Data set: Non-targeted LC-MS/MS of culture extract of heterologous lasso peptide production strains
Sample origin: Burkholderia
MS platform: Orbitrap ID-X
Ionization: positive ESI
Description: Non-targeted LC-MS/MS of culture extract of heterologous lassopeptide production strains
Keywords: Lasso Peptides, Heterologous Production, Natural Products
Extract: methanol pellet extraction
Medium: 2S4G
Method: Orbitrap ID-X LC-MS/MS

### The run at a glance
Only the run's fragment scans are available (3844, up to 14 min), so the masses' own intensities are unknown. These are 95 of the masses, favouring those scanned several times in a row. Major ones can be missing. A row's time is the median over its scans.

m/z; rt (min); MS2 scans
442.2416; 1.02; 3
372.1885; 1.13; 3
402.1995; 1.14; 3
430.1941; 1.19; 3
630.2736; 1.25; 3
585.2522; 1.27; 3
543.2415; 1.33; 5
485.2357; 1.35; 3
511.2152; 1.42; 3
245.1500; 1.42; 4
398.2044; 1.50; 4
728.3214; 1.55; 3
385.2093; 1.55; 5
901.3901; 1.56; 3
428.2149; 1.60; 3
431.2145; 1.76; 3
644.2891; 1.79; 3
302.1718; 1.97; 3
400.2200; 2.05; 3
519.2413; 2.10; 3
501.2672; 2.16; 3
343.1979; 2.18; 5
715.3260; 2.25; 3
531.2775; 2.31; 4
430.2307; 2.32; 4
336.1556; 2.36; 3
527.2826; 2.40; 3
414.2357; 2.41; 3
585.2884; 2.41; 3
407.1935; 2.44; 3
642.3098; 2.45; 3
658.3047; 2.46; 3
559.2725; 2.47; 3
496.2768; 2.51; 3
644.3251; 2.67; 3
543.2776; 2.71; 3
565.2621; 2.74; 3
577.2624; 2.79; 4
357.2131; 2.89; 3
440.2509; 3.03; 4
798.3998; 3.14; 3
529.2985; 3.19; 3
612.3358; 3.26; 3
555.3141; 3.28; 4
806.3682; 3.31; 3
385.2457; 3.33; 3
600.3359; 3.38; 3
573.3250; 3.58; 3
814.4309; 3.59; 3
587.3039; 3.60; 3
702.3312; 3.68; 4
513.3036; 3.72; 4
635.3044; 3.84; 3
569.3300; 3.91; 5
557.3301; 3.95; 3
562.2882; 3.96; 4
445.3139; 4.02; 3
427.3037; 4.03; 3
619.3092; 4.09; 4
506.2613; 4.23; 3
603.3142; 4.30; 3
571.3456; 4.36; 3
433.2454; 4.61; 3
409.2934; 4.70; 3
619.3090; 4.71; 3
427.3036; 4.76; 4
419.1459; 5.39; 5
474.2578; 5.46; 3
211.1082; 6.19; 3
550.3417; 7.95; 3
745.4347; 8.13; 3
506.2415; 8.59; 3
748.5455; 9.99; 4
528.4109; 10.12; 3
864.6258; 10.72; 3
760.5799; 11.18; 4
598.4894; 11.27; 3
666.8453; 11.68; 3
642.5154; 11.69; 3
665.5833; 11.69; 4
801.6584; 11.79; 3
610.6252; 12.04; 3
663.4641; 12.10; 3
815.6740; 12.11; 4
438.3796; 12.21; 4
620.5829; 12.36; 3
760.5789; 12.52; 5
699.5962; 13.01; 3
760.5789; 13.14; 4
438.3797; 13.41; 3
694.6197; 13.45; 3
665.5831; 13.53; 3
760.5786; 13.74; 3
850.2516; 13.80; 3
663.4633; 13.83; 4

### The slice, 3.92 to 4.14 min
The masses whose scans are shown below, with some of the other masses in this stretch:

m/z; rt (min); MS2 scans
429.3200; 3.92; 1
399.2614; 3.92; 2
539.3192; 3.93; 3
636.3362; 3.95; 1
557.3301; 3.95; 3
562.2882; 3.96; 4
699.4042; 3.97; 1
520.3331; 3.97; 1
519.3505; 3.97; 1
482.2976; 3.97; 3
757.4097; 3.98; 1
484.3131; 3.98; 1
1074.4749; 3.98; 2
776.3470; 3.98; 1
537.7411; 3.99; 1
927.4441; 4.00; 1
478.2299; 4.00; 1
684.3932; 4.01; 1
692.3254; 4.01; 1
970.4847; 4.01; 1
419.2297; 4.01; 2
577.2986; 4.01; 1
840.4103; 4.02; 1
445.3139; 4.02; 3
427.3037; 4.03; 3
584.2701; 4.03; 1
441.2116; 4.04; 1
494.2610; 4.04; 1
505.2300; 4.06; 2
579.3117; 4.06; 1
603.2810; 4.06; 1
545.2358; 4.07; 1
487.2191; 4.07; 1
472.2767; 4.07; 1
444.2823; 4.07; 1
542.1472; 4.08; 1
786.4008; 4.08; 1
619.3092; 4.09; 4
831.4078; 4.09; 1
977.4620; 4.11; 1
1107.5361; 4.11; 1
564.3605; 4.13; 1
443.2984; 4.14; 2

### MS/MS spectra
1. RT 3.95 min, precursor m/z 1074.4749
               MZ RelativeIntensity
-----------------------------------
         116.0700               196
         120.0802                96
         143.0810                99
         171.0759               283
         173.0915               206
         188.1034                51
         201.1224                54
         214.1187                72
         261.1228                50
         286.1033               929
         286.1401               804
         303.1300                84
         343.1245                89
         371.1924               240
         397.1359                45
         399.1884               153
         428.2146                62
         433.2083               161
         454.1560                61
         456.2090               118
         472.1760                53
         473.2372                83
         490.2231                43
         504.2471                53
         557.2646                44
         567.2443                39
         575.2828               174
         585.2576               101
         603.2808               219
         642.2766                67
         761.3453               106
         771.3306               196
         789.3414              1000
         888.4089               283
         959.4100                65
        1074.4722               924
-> Small ions: 173.0915 C7H13N2O3+, 171.0759 C7H11N2O3+, 143.0810 C6H11N2O2+, 120.0802 C8H10N+, 116.0700 C5H10NO2+.

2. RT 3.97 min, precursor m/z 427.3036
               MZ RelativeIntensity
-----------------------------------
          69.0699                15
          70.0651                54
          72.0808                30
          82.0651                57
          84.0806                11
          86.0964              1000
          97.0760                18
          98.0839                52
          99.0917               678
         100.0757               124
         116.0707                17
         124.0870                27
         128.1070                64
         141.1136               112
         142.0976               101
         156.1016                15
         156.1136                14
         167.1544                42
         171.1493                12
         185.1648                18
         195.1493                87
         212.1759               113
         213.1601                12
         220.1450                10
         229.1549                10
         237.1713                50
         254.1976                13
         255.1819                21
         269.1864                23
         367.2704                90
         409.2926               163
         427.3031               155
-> [M+H]+ of leupeptin (C20H38N6O4); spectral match. CC(=O)NC(CC(C)C)C(=O)NC(CC(C)C)C(=O)NC(C=O)CCCN=C(N)N A positional isomer or stereoisomer could give the same spectrum. Compound class: Carboxylic acids and derivatives.
Peaks: m/z 70.0651 C4H8N+ | m/z 82.0651 C5H8N+ | m/z 84.0806 C5H10N+ | m/z 86.0964 C5H12N+ | m/z 97.0760 C5H9N2+ | m/z 99.0917 C5H11N2+ | m/z 100.0757 C5H10NO+ | m/z 124.0870 C6H10N3+ | m/z 128.1070 C7H14NO+ | m/z 141.1136 C6H13N4+ | m/z 142.0976 C6H12N3O+ | m/z 156.1016 C8H14NO2+ | m/z 167.1544 C10H19N2+ | m/z 195.1493 C11H19N2O+ | m/z 212.1759 C11H22N3O+ | m/z 237.1713 C12H21N4O+ | m/z 269.1864 C14H25N2O3+ | m/z 367.2704 C19H35N4O3+ | m/z 409.2926 C20H37N6O3+ | m/z 427.3031 C20H39N6O4+ precursor

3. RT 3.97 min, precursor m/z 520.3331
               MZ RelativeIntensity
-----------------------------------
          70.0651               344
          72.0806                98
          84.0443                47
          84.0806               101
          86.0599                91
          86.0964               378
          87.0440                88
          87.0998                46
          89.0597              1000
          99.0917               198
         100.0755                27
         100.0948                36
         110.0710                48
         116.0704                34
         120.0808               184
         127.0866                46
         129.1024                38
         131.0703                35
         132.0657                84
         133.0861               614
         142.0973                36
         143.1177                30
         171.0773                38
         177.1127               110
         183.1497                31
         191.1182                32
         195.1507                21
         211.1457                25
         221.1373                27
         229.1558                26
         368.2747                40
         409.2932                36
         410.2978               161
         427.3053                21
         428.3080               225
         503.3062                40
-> Tentative composition C22H50NO12+. Likely class: Organooxygen compounds.
Peaks: m/z 87.0440 C4H7O2+ | m/z 89.0597 C4H9O2+ | m/z 133.0861 C6H13O3+ | m/z 177.1127 C8H17O4+

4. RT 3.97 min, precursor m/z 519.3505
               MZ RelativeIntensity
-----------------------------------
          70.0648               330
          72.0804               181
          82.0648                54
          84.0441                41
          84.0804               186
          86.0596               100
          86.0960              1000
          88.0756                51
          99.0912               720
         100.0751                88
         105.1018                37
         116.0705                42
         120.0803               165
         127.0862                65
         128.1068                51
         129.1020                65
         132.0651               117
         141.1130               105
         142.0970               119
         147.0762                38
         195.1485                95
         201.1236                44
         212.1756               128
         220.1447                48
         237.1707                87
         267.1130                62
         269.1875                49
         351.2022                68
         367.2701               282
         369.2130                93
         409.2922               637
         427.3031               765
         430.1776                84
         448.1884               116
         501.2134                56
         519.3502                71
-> Small ions: 142.0970 C6H12N3O+, 141.1130 C6H13N4+, 132.0651 C5H10NO3+, 129.1020 C6H13N2O+, 128.1068 C7H14NO+, 120.0803 C8H10N+, 99.0912 C5H11N2+, 88.0756 C4H10NO+, 86.0960 C5H12N+, 86.0596 C4H8NO+, 84.0804 C5H10N+, 82.0648 C5H8N+, 72.0804 C4H10N+, 70.0648 C4H8N+. Possible markers: 120.0803 (phenylalanine immonium), 86.0960 (leucine or isoleucine immonium), 84.0804 (lysine or pipecolate immonium). Candidate ion formulas, none certain: C23H47N6O7+, score 0.13.

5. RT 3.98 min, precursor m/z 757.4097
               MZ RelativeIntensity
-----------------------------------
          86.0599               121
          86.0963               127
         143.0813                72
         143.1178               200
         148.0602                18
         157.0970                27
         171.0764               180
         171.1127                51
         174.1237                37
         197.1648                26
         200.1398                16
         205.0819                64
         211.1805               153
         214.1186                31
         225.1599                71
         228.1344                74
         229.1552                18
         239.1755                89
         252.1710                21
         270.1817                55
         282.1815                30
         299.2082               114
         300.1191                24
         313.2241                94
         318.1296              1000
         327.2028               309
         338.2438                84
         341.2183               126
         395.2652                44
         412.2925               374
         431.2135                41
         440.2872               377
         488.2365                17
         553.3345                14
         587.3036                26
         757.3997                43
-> Small ions: 171.1127 C8H15N2O2+, 171.0764 C7H11N2O3+, 143.1178 C7H15N2O+, 143.0813 C6H11N2O2+, 86.0963 C5H12N+, 86.0599 C4H8NO+. Candidate ion formulas, none certain: C32H61N4O16+, score 0.12.

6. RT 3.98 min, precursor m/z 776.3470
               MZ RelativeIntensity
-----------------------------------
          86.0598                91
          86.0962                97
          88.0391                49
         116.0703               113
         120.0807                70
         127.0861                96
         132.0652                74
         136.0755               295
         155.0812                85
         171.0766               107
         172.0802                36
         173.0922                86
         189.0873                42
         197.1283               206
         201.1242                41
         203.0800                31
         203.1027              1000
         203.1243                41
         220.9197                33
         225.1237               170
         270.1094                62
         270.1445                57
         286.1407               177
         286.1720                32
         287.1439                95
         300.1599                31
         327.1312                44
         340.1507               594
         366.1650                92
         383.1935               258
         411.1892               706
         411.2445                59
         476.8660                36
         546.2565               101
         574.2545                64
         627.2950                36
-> C35H50N7O13+; most likely C35H49N7O13 as [M+H]+. No structure assigned. Likely class: Polypeptides.
Peaks: m/z 86.0598 C4H8NO+ | m/z 86.0962 C5H12N+ | m/z 88.0391 C3H6NO2+ | m/z 116.0703 C5H10NO2+ | m/z 120.0807 C8H10N+ | m/z 127.0861 C6H11N2O+ | m/z 132.0652 C5H10NO3+ | m/z 136.0755 C8H10NO+ | m/z 155.0812 C7H11N2O2+ | m/z 171.0766 C7H11N2O3+ | m/z 173.0922 C7H13N2O3+ | m/z 189.0873 C7H13N2O4+ | m/z 197.1283 C10H17N2O2+ | m/z 201.1242 C9H17N2O3+ | m/z 203.1027 C8H15N2O4+ | m/z 203.1243 C6H15N6O2+ | m/z 225.1237 C11H17N2O3+ | m/z 270.1445 C12H20N3O4+ | m/z 366.1650 C17H24N3O6+ | m/z 383.1935 C17H27N4O6+ | m/z 574.2545 C32H36N3O7+
Chance of each structure for C35H49N7O13 [M+H]+: 10% CC(C)CC(NC(=O)C1CCC(=O)N1)C(=O)NC(CC(=O)O)C(=O)NC(C)C(=O)NC(Cc1ccc(O)cc1)C(=O)N1CCCC1C(=O)NC(CO)C(=O)O (in silico) | 90% not listed

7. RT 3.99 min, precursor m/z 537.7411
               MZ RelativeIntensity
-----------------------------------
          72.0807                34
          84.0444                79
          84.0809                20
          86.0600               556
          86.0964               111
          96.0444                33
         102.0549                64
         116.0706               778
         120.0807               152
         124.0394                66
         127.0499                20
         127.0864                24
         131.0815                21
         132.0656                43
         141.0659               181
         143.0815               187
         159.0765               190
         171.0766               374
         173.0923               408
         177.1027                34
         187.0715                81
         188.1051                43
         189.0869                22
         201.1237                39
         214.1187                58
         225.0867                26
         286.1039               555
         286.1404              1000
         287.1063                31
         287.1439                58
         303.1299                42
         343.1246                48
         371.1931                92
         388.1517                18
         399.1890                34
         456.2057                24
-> Small ions: 173.0923 C7H13N2O3+, 171.0766 C7H11N2O3+, 159.0765 C6H11N2O3+, 143.0815 C6H11N2O2+, 141.0659 C6H9N2O2+, 124.0394 C6H6NO2+, 120.0807 C8H10N+, 116.0706 C5H10NO2+, 102.0549 C4H8NO2+, 86.0964 C5H12N+, 86.0600 C4H8NO+, 84.0444 C4H6NO+. Possible markers: 120.0807 (phenylalanine immonium).

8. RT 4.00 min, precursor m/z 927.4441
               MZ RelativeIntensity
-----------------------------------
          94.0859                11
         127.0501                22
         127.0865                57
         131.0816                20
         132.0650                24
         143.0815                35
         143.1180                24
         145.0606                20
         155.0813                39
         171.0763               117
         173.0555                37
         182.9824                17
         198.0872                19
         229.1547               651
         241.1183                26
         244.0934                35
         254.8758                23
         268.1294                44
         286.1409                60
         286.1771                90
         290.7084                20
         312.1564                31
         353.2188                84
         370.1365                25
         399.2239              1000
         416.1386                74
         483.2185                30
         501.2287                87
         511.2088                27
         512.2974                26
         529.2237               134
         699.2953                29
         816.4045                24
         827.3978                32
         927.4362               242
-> Small ions: 171.0763 C7H11N2O3+, 127.0865 C6H11N2O+.

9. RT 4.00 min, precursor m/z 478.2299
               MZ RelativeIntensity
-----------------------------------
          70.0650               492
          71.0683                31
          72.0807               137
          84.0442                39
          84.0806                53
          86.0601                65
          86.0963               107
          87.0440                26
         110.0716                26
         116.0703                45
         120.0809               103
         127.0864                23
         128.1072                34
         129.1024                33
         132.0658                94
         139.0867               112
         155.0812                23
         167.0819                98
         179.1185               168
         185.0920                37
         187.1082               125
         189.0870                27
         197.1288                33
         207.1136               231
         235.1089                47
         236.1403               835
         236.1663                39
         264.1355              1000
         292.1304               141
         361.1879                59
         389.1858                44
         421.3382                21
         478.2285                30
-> Small ions: 167.0819 C8H11N2O2+, 139.0867 C7H11N2O+, 132.0658 C5H10NO3+, 120.0809 C8H10N+, 86.0963 C5H12N+, 86.0601 C4H8NO+, 84.0806 C5H10N+, 72.0807 C4H10N+, 70.0650 C4H8N+. Possible markers: 70.0650 (proline immonium).

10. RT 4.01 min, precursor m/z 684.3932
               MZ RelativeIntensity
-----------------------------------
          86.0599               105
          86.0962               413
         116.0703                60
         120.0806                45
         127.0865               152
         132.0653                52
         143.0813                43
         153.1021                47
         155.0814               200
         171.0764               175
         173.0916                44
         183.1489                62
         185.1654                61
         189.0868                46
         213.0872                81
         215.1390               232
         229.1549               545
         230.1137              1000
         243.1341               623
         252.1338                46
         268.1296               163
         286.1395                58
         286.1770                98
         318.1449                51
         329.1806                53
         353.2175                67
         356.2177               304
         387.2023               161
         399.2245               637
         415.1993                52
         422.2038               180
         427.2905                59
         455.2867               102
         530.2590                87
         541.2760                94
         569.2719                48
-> C31H54N7O10+; most likely C31H53N7O10 as [M+H]+. No structure assigned. Likely class: Carboxylic acids and derivatives. This scan alone may not settle the call.
Peaks: m/z 86.0599 C4H8NO+ | m/z 86.0962 C5H12N+ | m/z 116.0703 C5H10NO2+ | m/z 120.0806 C8H10N+ | m/z 127.0865 C6H11N2O+ | m/z 132.0653 C5H10NO3+ | m/z 143.0813 C6H11N2O2+ | m/z 153.1021 C8H13N2O+ | m/z 155.0814 C7H11N2O2+ | m/z 171.0764 C7H11N2O3+ | m/z 173.0916 C7H13N2O3+ | m/z 183.1489 C10H19N2O+ | m/z 185.1654 C10H21N2O+ | m/z 189.0868 C7H13N2O4+ | m/z 213.0872 C9H13N2O4+ | m/z 215.1390 C10H19N2O3+ | m/z 229.1549 C11H21N2O3+ | m/z 230.1137 C9H16N3O4+ | m/z 243.1341 C11H19N2O4+ | m/z 252.1338 C12H18N3O3+ | m/z 286.1395 C12H20N3O5+ | m/z 318.1449 C16H20N3O4+ | m/z 329.1806 C13H29O9+ | m/z 356.2177 C17H30N3O5+ | m/z 399.2245 C18H31N4O6+ | m/z 541.2760 C26H41N2O10+

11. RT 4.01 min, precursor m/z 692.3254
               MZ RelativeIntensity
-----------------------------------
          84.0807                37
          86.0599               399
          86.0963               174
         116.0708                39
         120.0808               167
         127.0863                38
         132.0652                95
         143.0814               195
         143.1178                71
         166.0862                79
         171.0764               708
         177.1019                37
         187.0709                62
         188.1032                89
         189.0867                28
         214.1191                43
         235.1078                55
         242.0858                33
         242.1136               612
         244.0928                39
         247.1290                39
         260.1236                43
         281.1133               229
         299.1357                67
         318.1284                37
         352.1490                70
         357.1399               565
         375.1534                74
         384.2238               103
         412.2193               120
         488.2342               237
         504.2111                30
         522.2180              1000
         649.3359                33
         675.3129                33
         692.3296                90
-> Small ions: 171.0764 C7H11N2O3+, 143.1178 C7H15N2O+, 143.0814 C6H11N2O2+, 132.0652 C5H10NO3+, 120.0808 C8H10N+, 86.0963 C5H12N+, 86.0599 C4H8NO+. Possible markers: 120.0808 (phenylalanine immonium), 86.0963 (leucine or isoleucine immonium).

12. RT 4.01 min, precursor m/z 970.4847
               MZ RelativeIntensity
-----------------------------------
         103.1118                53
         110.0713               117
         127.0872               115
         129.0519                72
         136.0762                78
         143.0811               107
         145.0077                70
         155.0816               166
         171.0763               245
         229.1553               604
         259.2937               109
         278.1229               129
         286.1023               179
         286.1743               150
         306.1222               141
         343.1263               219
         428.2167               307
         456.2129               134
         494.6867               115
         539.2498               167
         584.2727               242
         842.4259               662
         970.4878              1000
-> Small ions: 171.0763 C7H11N2O3+, 155.0816 C7H11N2O2+, 143.0811 C6H11N2O2+, 136.0762 C8H10NO+, 127.0872 C6H11N2O+, 110.0713 C5H8N3+, 103.1118 C6H15O+. Possible markers: 110.0713 (histidine immonium).

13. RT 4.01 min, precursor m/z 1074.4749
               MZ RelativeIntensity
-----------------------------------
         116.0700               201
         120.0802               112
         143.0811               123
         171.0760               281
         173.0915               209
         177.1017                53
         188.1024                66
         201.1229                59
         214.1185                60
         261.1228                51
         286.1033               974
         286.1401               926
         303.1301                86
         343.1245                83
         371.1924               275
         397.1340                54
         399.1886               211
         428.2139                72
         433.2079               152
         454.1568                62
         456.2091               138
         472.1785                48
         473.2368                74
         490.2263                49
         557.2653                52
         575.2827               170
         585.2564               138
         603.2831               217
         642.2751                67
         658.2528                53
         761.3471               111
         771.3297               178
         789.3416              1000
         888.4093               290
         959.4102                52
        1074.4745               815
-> Small ions: 173.0915 C7H13N2O3+, 171.0760 C7H11N2O3+, 143.0811 C6H11N2O2+, 120.0802 C8H10N+, 116.0700 C5H10NO2+.

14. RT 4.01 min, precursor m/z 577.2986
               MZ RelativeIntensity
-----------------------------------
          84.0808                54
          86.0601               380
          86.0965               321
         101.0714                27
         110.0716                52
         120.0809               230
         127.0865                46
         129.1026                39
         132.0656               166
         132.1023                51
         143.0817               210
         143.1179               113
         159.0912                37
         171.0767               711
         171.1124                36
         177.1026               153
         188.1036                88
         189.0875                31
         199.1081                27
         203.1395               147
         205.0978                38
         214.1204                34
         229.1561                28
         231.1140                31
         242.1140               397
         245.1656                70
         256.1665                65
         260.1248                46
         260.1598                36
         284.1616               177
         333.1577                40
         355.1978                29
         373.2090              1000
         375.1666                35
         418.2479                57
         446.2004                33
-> C27H41N6O8+; most likely C27H40N6O8 as [M+H]+. No structure assigned.
Peaks: m/z 84.0808 C5H10N+ | m/z 86.0601 C4H8NO+ | m/z 86.0965 C5H12N+ | m/z 110.0716 C5H8N3+ | m/z 120.0809 C8H10N+ | m/z 127.0865 C6H11N2O+ | m/z 132.0656 C5H10NO3+ | m/z 132.1023 C6H14NO2+ | m/z 143.0817 C6H11N2O2+ | m/z 143.1179 C7H15N2O+ | m/z 171.0767 C7H11N2O3+ | m/z 177.1026 C10H13N2O+ | m/z 188.1036 C7H14N3O3+ | m/z 203.1395 C9H19N2O3+ | m/z 242.1140 C10H16N3O4+ | m/z 245.1656 C15H21N2O+ | m/z 256.1665 C12H22N3O3+ | m/z 260.1248 C10H18N3O5+ | m/z 373.2090 C16H29N4O6+

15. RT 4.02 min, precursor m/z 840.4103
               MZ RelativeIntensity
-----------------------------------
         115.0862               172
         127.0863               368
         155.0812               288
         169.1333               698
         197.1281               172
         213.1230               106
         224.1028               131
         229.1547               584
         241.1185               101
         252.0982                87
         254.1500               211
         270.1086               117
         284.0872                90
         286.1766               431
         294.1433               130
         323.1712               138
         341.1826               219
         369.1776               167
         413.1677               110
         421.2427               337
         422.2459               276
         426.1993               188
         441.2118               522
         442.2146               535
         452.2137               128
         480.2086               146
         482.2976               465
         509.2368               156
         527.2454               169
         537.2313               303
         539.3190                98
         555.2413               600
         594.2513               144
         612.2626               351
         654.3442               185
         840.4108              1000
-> Small ions: 169.1333 C9H17N2O+, 155.0812 C7H11N2O2+, 127.0863 C6H11N2O+, 115.0862 C5H11N2O+.

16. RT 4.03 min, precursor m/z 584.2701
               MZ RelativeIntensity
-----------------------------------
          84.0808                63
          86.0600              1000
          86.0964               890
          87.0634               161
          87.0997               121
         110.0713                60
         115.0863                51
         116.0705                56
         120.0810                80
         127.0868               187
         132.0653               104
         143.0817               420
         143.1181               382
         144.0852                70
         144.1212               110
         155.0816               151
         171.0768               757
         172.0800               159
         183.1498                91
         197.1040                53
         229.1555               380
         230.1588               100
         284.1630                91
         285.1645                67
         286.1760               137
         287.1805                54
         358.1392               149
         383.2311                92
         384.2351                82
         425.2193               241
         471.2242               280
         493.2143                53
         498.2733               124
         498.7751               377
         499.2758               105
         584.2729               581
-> Small ions: 171.0768 C7H11N2O3+, 155.0816 C7H11N2O2+, 143.1181 C7H15N2O+, 143.0817 C6H11N2O2+, 132.0653 C5H10NO3+, 127.0868 C6H11N2O+, 120.0810 C8H10N+, 116.0705 C5H10NO2+, 115.0863 C5H11N2O+, 110.0713 C5H8N3+, 86.0964 C5H12N+, 86.0600 C4H8NO+, 84.0808 C5H10N+. Possible markers: 86.0964 (leucine or isoleucine immonium).

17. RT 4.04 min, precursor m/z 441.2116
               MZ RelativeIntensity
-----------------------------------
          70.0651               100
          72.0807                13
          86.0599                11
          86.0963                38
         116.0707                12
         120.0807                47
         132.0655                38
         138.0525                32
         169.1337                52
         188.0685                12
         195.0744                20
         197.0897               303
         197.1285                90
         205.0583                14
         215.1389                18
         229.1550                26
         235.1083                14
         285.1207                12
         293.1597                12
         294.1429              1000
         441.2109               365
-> C21H30N4NaO5+; most likely C21H30N4O5 as [M+Na]+. No structure assigned. Another ion of the same compound would help confirm this.
Peaks: m/z 70.0651 C4H8N+ | m/z 120.0807 C8H10N+ | m/z 169.1337 C9H17N2O+ | m/z 197.0897 C7H14N2NaO3+ | m/z 197.1285 C10H17N2O2+ | m/z 294.1429 C12H21N3NaO4+ | m/z 441.2109 C21H30N4NaO5+ precursor

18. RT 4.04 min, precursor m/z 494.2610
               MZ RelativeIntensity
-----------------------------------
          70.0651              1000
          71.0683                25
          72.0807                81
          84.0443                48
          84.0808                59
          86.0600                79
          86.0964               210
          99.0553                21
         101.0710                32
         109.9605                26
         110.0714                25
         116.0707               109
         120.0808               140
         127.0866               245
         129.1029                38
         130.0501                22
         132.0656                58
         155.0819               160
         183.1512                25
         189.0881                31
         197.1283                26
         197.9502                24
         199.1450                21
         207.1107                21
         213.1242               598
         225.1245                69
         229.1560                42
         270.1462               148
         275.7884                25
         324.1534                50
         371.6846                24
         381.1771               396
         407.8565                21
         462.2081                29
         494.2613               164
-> C21H37N5NaO7+; most likely C21H37N5O7 as [M+Na]+. No structure assigned. Another ion of the same compound would help confirm this.
Peaks: m/z 70.0651 C4H8N+ | m/z 72.0807 C4H10N+ | m/z 84.0443 C4H6NO+ | m/z 84.0808 C5H10N+ | m/z 86.0600 C4H8NO+ | m/z 86.0964 C5H12N+ | m/z 116.0707 C5H10NO2+ | m/z 120.0808 C8H10N+ | m/z 127.0866 C6H11N2O+ | m/z 132.0656 C5H10NO3+ | m/z 155.0819 C7H11N2O2+ | m/z 225.1245 C14H18NaO+ | m/z 229.1560 C14H22NaO+ | m/z 270.1462 C15H21NNaO2+ | m/z 324.1534 C13H23N3NaO5+ | m/z 494.2613 C21H37N5NaO7+ precursor

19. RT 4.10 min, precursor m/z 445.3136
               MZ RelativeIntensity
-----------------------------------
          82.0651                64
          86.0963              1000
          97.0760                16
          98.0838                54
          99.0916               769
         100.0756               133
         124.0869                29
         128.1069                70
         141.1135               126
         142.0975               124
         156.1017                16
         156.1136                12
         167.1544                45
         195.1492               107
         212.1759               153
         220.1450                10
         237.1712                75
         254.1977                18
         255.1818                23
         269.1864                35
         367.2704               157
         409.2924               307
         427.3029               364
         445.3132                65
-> C20H41N6O5+; most likely C20H40N6O5 as [M+H]+. No structure assigned. Likely class: Carboxylic acids and derivatives.
Peaks: m/z 82.0651 C5H8N+ | m/z 86.0963 C5H12N+ | m/z 99.0916 C5H11N2+ | m/z 100.0756 C5H10NO+ | m/z 128.1069 C7H14NO+ | m/z 141.1135 C6H13N4+ | m/z 142.0975 C6H12N3O+ | m/z 167.1544 C10H19N2+ | m/z 195.1492 C11H19N2O+ | m/z 212.1759 C11H22N3O+ | m/z 237.1712 C12H21N4O+ | m/z 367.2704 C19H35N4O3+ | m/z 409.2924 C20H37N6O3+ | m/z 427.3029 C20H39N6O4+ | m/z 445.3132 C20H41N6O5+ precursor

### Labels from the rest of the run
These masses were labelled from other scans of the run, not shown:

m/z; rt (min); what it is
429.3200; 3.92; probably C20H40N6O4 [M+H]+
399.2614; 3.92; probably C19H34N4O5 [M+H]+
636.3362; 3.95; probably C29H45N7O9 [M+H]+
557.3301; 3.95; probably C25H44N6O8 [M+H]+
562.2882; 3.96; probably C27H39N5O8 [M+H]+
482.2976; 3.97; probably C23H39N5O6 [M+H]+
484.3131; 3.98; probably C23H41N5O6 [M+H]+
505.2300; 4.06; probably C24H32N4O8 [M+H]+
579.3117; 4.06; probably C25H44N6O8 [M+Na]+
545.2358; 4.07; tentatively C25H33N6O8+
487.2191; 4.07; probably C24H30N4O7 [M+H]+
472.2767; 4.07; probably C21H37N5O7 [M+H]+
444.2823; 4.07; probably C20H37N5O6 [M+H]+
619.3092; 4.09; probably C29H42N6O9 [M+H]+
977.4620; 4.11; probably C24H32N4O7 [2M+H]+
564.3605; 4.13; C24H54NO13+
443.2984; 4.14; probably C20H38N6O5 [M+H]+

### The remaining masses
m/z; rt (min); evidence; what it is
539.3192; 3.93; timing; probably [M+H-H2O]+ of the molecule that gives 557.3301 (C25H44N6O8)
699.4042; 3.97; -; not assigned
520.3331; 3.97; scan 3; tentatively C22H50NO12+
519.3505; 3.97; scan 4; not assigned
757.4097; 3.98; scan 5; not assigned
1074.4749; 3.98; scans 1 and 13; not assigned
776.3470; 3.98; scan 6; probably C35H49N7O13 [M+H]+
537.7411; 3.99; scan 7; not assigned
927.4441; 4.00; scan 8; not assigned
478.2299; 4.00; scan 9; not assigned
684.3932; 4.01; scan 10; probably C31H53N7O10 [M+H]+
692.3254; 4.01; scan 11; not assigned
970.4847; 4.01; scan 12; not assigned
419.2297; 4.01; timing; probably [M+H]+ of the molecule that gives 441.2116 (C21H30N4O5)
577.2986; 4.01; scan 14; probably C27H40N6O8 [M+H]+
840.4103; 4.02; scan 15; not assigned
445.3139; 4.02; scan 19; probably C20H40N6O5 [M+H]+
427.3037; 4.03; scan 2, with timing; putatively leupeptin or an isomer, C20H38N6O4 [M+H]+, though it may just be [M+H-H2O]+ of the molecule that gives 445.3139 (C20H40N6O5)
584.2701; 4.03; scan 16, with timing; probably [M+Na]+ of the molecule that gives 562.2882 (C27H39N5O8)
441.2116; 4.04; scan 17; probably C21H30N4O5 [M+Na]+
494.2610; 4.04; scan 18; probably C21H37N5O7 [M+Na]+
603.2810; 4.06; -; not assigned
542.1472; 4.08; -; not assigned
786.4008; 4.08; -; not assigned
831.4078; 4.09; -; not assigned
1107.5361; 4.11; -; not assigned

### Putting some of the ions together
- At 3.95 min, 2 masses probably come from one molecule, C25H44N6O8: 557.3301 [M+H]+ and 539.3192 [M+H-H2O]+.
- At 3.96 min, 2 masses probably come from one molecule, C27H39N5O8: 562.2882 [M+H]+ and 584.2701 [M+Na]+.
- At 4.04 min, 2 masses probably come from one molecule, C21H30N4O5: 441.2116 [M+Na]+ and 419.2297 [M+H]+.